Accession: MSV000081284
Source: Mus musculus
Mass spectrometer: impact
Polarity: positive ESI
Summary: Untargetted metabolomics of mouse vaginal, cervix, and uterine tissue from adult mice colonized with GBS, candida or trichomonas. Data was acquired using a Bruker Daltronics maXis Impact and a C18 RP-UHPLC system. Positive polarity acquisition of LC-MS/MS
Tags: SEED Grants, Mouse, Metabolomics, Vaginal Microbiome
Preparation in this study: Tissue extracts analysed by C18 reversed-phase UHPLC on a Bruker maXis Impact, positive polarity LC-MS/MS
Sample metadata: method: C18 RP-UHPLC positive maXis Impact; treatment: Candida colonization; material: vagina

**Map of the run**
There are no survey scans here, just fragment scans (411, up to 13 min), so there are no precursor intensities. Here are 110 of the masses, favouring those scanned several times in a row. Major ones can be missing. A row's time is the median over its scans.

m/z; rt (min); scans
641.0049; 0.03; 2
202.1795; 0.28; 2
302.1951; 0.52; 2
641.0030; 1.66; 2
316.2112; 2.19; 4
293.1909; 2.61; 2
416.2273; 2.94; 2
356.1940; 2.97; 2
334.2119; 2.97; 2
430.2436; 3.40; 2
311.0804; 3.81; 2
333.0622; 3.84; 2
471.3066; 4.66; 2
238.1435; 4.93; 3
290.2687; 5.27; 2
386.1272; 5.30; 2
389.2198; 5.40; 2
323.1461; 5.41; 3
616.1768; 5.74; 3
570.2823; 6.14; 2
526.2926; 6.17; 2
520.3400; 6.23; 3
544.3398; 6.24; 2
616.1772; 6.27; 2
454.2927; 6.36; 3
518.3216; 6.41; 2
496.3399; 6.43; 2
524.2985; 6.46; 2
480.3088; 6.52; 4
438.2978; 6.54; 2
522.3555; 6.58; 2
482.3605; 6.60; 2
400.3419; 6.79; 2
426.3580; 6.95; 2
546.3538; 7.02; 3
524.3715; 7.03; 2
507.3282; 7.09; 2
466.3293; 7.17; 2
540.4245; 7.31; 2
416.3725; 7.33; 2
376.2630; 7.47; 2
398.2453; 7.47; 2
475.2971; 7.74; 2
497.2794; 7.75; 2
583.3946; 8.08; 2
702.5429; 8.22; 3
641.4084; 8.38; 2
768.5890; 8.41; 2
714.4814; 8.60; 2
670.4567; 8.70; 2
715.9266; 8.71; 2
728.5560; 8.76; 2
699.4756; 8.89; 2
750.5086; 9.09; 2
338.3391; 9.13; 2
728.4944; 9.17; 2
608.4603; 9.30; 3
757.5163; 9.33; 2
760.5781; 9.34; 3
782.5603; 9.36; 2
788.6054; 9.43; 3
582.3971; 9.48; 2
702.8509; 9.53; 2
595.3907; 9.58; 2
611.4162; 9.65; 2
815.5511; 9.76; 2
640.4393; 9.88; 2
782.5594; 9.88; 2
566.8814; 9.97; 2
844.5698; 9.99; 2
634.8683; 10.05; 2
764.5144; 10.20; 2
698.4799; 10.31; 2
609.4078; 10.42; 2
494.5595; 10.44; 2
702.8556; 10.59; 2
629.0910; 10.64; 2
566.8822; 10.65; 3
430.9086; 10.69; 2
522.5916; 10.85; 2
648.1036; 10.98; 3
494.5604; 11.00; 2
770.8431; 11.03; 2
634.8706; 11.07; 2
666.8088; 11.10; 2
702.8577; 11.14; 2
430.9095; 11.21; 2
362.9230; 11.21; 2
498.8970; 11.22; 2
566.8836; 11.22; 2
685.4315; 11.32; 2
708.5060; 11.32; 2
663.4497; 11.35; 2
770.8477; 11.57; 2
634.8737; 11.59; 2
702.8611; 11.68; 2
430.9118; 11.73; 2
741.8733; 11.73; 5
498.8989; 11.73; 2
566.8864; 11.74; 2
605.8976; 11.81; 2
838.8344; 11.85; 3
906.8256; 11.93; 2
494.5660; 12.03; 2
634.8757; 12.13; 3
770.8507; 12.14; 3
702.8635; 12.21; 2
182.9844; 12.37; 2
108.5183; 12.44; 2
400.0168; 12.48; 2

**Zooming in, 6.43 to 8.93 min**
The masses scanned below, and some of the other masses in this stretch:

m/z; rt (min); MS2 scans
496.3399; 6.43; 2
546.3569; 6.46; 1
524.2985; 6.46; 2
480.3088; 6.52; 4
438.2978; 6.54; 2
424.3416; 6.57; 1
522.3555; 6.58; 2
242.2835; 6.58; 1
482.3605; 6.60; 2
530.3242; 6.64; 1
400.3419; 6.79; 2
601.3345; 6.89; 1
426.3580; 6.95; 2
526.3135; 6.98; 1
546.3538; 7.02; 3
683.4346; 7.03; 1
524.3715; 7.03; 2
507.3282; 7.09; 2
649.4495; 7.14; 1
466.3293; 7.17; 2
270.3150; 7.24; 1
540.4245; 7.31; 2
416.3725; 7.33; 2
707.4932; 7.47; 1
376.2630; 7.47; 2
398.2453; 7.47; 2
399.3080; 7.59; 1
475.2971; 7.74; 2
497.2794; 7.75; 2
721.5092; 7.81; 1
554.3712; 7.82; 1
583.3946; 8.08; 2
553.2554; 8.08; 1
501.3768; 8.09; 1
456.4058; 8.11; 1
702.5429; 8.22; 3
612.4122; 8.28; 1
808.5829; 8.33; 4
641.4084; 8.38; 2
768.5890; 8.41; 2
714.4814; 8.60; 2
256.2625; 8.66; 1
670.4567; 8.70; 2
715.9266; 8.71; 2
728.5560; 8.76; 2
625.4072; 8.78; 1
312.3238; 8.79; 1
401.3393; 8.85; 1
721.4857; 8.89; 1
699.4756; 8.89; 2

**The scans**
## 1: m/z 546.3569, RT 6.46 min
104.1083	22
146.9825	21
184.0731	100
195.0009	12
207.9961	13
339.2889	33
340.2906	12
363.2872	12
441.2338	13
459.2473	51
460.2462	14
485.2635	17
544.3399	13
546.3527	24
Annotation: C28H53NO7P+; most likely C28H52NO7P as [M+H]+. No structure assigned. Estimated probability 0.94. Likely class: Glycerophospholipids.
Peak formulas, by exact mass: 184.0731 = C5H15NO4P+ | 339.2889 = C21H39O3+ | 460.2462 = C22H39NO7P+ loss of C6H14 | 546.3527 = precursor

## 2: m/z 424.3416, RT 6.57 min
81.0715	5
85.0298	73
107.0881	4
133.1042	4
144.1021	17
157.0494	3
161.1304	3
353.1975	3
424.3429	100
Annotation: The ion is C25H46NO4+. This scan alone may not settle the call.

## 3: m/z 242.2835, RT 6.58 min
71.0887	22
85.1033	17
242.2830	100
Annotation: The ion is C16H36N+. This scan alone may not settle the call.

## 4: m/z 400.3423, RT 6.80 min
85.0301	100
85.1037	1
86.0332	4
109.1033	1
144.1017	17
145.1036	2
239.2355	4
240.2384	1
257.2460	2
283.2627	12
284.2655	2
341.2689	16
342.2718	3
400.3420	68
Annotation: The ion is C23H46NO4+. This scan alone may not settle the call.

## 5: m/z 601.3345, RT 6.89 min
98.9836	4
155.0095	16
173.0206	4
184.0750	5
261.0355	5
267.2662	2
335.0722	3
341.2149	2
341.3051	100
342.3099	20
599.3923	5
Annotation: Likely the lipid LPI 18:0 (C27H53O12P, [M+H]+). Estimated probability 0.78.
Peak formulas, by exact mass: 98.9836 = H4O4P+ | 155.0095 = C3H8O5P+ | 341.3051 = C21H41O3+

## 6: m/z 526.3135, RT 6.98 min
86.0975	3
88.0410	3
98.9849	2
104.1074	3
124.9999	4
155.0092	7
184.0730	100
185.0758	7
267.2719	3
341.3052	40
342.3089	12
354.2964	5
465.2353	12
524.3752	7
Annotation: A weak lead: LPS 18:0, C24H48NO9P, [M+H]+. Estimated probability 0.57.
Peak formulas, by exact mass: 184.0730 = C5H15NO4P+ | 341.3052 = C21H41O3+ loss of C3H8NO6P

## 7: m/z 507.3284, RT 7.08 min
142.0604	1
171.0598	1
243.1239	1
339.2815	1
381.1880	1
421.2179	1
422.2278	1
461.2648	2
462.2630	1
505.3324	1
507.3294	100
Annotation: Tentative composition C29H47O7+.

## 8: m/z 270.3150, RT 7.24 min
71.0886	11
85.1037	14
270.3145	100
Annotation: The ion is C18H40N+. This scan alone may not settle the call.

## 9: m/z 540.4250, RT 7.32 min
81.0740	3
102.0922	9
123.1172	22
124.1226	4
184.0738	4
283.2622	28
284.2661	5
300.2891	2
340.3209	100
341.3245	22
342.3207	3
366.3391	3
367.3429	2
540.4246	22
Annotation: C31H58NO6+; most likely C31H57NO6 as [M+H]+. No structure assigned. Estimated probability 0.81.
Peak formulas, by exact mass: 102.0922 = C5H12NO+ | 123.1172 = C9H15+ | 283.2622 = C18H35O2+ | 340.3209 = C21H42NO2+ | 540.4246 = precursor
Possible structures for C31H57NO6 [M+H]+ (probability): CCCCCCCCCCCCCCCC(=O)OCCN1C(C)(C)CC(OC(=O)CCC(=O)O)CC1(C)C (in silico) 23% | not listed 77%

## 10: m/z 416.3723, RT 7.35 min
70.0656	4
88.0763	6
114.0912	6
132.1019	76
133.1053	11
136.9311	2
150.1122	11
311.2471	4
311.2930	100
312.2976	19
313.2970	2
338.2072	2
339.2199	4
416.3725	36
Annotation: [M+H]+ of C24H49NO4; a weak lead is CCCCCCCCCCCCCCCCCC(=O)OCCN(CCO)CCO or something close to it. Estimated probability 0.61. Likely class: Fatty Acyls.
Peak formulas, by exact mass: 88.0763 = C4H10NO+ | 114.0912 = C6H12NO+ | 132.1019 = C6H14NO2+ | 150.1122 = C6H16NO3+ | 311.2930 = C20H39O2+ loss of C4H11NO2 | 416.3725 = precursor

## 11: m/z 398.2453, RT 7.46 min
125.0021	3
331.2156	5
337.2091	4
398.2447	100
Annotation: The ion is C26H33NNaO+. This ion alone may not settle the call.

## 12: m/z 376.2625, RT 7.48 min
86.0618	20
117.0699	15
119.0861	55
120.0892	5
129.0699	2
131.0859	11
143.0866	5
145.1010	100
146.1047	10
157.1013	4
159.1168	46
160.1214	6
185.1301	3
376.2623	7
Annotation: Tentative composition C26H34NO+. Estimated probability 0.58.
Peak formulas, by exact mass: 117.0699 = C9H9+ | 119.0861 = C9H11+ | 131.0859 = C10H11+ | 143.0866 = C11H11+ | 145.1010 = C11H13+ | 159.1168 = C12H15+ | 376.2623 = precursor

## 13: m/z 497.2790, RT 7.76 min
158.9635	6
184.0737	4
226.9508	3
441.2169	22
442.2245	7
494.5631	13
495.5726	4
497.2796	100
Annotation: Tentatively Cc1c(C)c(S(=O)(=O)NC(N)=NCCCC(N)C(=O)OC(C)(C)C)c(C)c2c1OC(C)(C)CC2 (C24H40N4O5S, [M+H]+). This scan alone may not settle the call. Estimated probability 0.53.
Peak formulas, by exact mass: 441.2169 = C20H33N4O5S+ loss of C4H8 | 442.2245 = C20H34N4O5S+• | 497.2796 = precursor
Possible structures for C24H40N4O5S [M+H]+ (probability): Cc1c(C)c(S(=O)(=O)NC(N)=NCCCC(N)C(=O)OC(C)(C)C)c(C)c2c1OC(C)(C)CC2 53% | not listed 47%

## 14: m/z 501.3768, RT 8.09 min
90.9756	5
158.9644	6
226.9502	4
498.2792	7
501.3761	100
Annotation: Tentative composition C26H54NaO7+. This ion alone may not settle the call.

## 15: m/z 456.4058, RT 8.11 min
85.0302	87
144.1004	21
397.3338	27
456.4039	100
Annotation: The ion is C27H54NO4+. This scan alone may not settle the call.

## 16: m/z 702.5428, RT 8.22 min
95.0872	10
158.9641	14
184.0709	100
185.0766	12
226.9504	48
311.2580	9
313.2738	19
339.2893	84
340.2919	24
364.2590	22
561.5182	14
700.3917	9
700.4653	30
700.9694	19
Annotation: The ion is C39H77NO7P+. This scan alone may not settle the call.

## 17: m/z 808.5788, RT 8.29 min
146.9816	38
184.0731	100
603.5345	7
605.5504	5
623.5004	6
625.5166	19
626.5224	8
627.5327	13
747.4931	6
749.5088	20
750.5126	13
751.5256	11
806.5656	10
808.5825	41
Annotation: Precursor loses C3H9N to 749.5088. Formula: undetermined. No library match. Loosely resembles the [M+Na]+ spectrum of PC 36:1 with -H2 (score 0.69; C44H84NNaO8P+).

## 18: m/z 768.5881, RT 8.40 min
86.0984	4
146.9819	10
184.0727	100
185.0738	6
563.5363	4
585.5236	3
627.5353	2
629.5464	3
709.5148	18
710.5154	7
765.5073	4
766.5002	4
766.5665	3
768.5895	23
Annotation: Likely the lipid PC O-36:4 (C44H82NO7P, [M+H]+). This scan alone may not settle the call. Estimated probability 0.80.
Peak formulas, by exact mass: 184.0727 = C5H15NO4P+ | 709.5148 = C41H74O7P+ loss of C3H9N | 768.5895 = precursor

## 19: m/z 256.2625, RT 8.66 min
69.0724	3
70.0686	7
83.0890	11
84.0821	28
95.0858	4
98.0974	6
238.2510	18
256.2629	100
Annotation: The ion is C16H34NO+. This scan alone may not settle the call.

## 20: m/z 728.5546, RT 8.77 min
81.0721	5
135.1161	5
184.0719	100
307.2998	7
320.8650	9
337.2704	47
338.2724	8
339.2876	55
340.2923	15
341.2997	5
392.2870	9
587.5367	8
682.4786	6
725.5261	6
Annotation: The ion is C41H79NO7P+. This scan alone may not settle the call.

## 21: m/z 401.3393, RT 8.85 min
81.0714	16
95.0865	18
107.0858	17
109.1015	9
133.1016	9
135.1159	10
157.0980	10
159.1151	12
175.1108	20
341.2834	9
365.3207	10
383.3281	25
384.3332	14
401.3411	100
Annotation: Tentative composition C27H45O2+. Estimated probability 0.84. Likely class: Steroids and steroid derivatives.
Peak formulas, by exact mass: 95.0865 = C7H11+ | 107.0858 = C8H11+ | 109.1015 = C8H13+ | 133.1016 = C10H13+ | 135.1159 = C10H15+ | 175.1108 = C12H15O+ | 341.2834 = C24H37O+ loss of C3H8O | 365.3207 = C27H41+ loss of 2 H2O | 401.3411 = precursor
Possible structures for C27H44O2 [M+H]+ (probability): alfacalcidol, C=C1C(=CC=C2CCCC3(C)C2CCC3C(C)CCCC(C)C)CC(O)CC1O 27% | 7-Oxocholesterol, CC(C)CCCC(C)C1CCC2C3C(=O)C=C4CC(O)CCC4(C)C3CCC12C 6% | CC(C)CCCC(C)C1CCC2C3C(=O)C=C4CCCC(O)C4(C)C3CCC12C 6% | not listed 61%

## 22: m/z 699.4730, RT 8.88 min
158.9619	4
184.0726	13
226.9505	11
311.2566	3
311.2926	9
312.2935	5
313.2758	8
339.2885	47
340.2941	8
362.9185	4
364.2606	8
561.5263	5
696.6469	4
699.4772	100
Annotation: Tentative composition C37H68N2O8P+.
Peak formulas, by exact mass: 184.0726 = C5H15NO4P+ | 311.2566 = C19H35O3+ | 339.2885 = C21H39O3+ | 364.2606 = C18H39NO4P+ | 699.4772 = precursor

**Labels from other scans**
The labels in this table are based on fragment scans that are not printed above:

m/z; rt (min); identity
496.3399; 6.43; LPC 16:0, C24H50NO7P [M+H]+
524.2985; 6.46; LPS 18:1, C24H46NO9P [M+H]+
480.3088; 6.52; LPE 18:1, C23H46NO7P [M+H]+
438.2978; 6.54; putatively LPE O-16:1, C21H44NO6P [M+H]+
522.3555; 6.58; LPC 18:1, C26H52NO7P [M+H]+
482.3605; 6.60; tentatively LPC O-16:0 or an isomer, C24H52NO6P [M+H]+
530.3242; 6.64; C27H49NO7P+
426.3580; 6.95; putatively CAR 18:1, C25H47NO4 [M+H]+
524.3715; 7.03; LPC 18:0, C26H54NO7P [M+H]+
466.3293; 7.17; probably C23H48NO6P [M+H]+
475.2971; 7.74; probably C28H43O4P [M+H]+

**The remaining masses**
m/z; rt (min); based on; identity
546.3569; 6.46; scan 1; probably C28H52NO7P [M+H]+
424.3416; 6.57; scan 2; probably C25H46NO4+
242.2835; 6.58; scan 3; probably C16H36N+
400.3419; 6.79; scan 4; probably C23H46NO4+
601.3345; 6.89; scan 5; likely LPI 18:0, C27H53O12P [M+H]+
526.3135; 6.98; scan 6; tentatively LPS 18:0, C24H48NO9P [M+H]+
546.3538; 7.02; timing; probably [M+Na]+ of the molecule that gives 524.3715 (LPC 18:0)
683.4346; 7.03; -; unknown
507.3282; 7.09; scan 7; tentatively C29H47O7+
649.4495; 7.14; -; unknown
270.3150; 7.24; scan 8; probably C18H40N+
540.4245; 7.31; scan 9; probably C31H57NO6 [M+H]+
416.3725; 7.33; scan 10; tentatively CCCCCCCCCCCCCCCCCC(=O)OCCN(CCO)CCO or an isomer, C24H49NO4 [M+H]+, usually a lab contaminant
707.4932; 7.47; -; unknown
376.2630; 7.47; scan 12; tentatively C26H34NO+
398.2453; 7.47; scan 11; probably C26H33NNaO+
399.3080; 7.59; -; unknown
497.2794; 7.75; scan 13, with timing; tentatively Cc1c(C)c(S(=O)(=O)NC(N)=NCCCC(N)C(=O)OC(C)(C)C)c(C)c2c1OC(C)(C)CC2, C24H40N4O5S [M+H]+, though it may just be [M+Na]+ of the molecule that gives 475.2971 (C28H43O4P)
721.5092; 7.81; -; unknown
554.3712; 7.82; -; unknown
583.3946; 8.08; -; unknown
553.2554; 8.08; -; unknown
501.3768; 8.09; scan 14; tentatively C26H54NaO7+
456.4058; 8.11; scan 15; probably C27H54NO4+
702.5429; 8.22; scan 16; probably C39H77NO7P+
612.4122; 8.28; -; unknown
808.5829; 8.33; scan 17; unknown
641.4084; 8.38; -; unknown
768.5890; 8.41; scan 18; likely PC O-36:4, C44H82NO7P [M+H]+
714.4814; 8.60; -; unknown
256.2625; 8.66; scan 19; probably C16H34NO+
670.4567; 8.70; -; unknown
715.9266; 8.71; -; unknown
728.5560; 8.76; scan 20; probably C41H79NO7P+
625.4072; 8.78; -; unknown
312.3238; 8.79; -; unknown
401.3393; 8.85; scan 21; tentatively C27H45O2+
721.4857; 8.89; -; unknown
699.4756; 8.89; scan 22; tentatively C37H68N2O8P+

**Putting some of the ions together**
- At 7.03 min, 2 masses probably come from one molecule, LPC 18:0 (C26H54NO7P): 524.3715 [M+H]+ and 546.3538 [M+Na]+.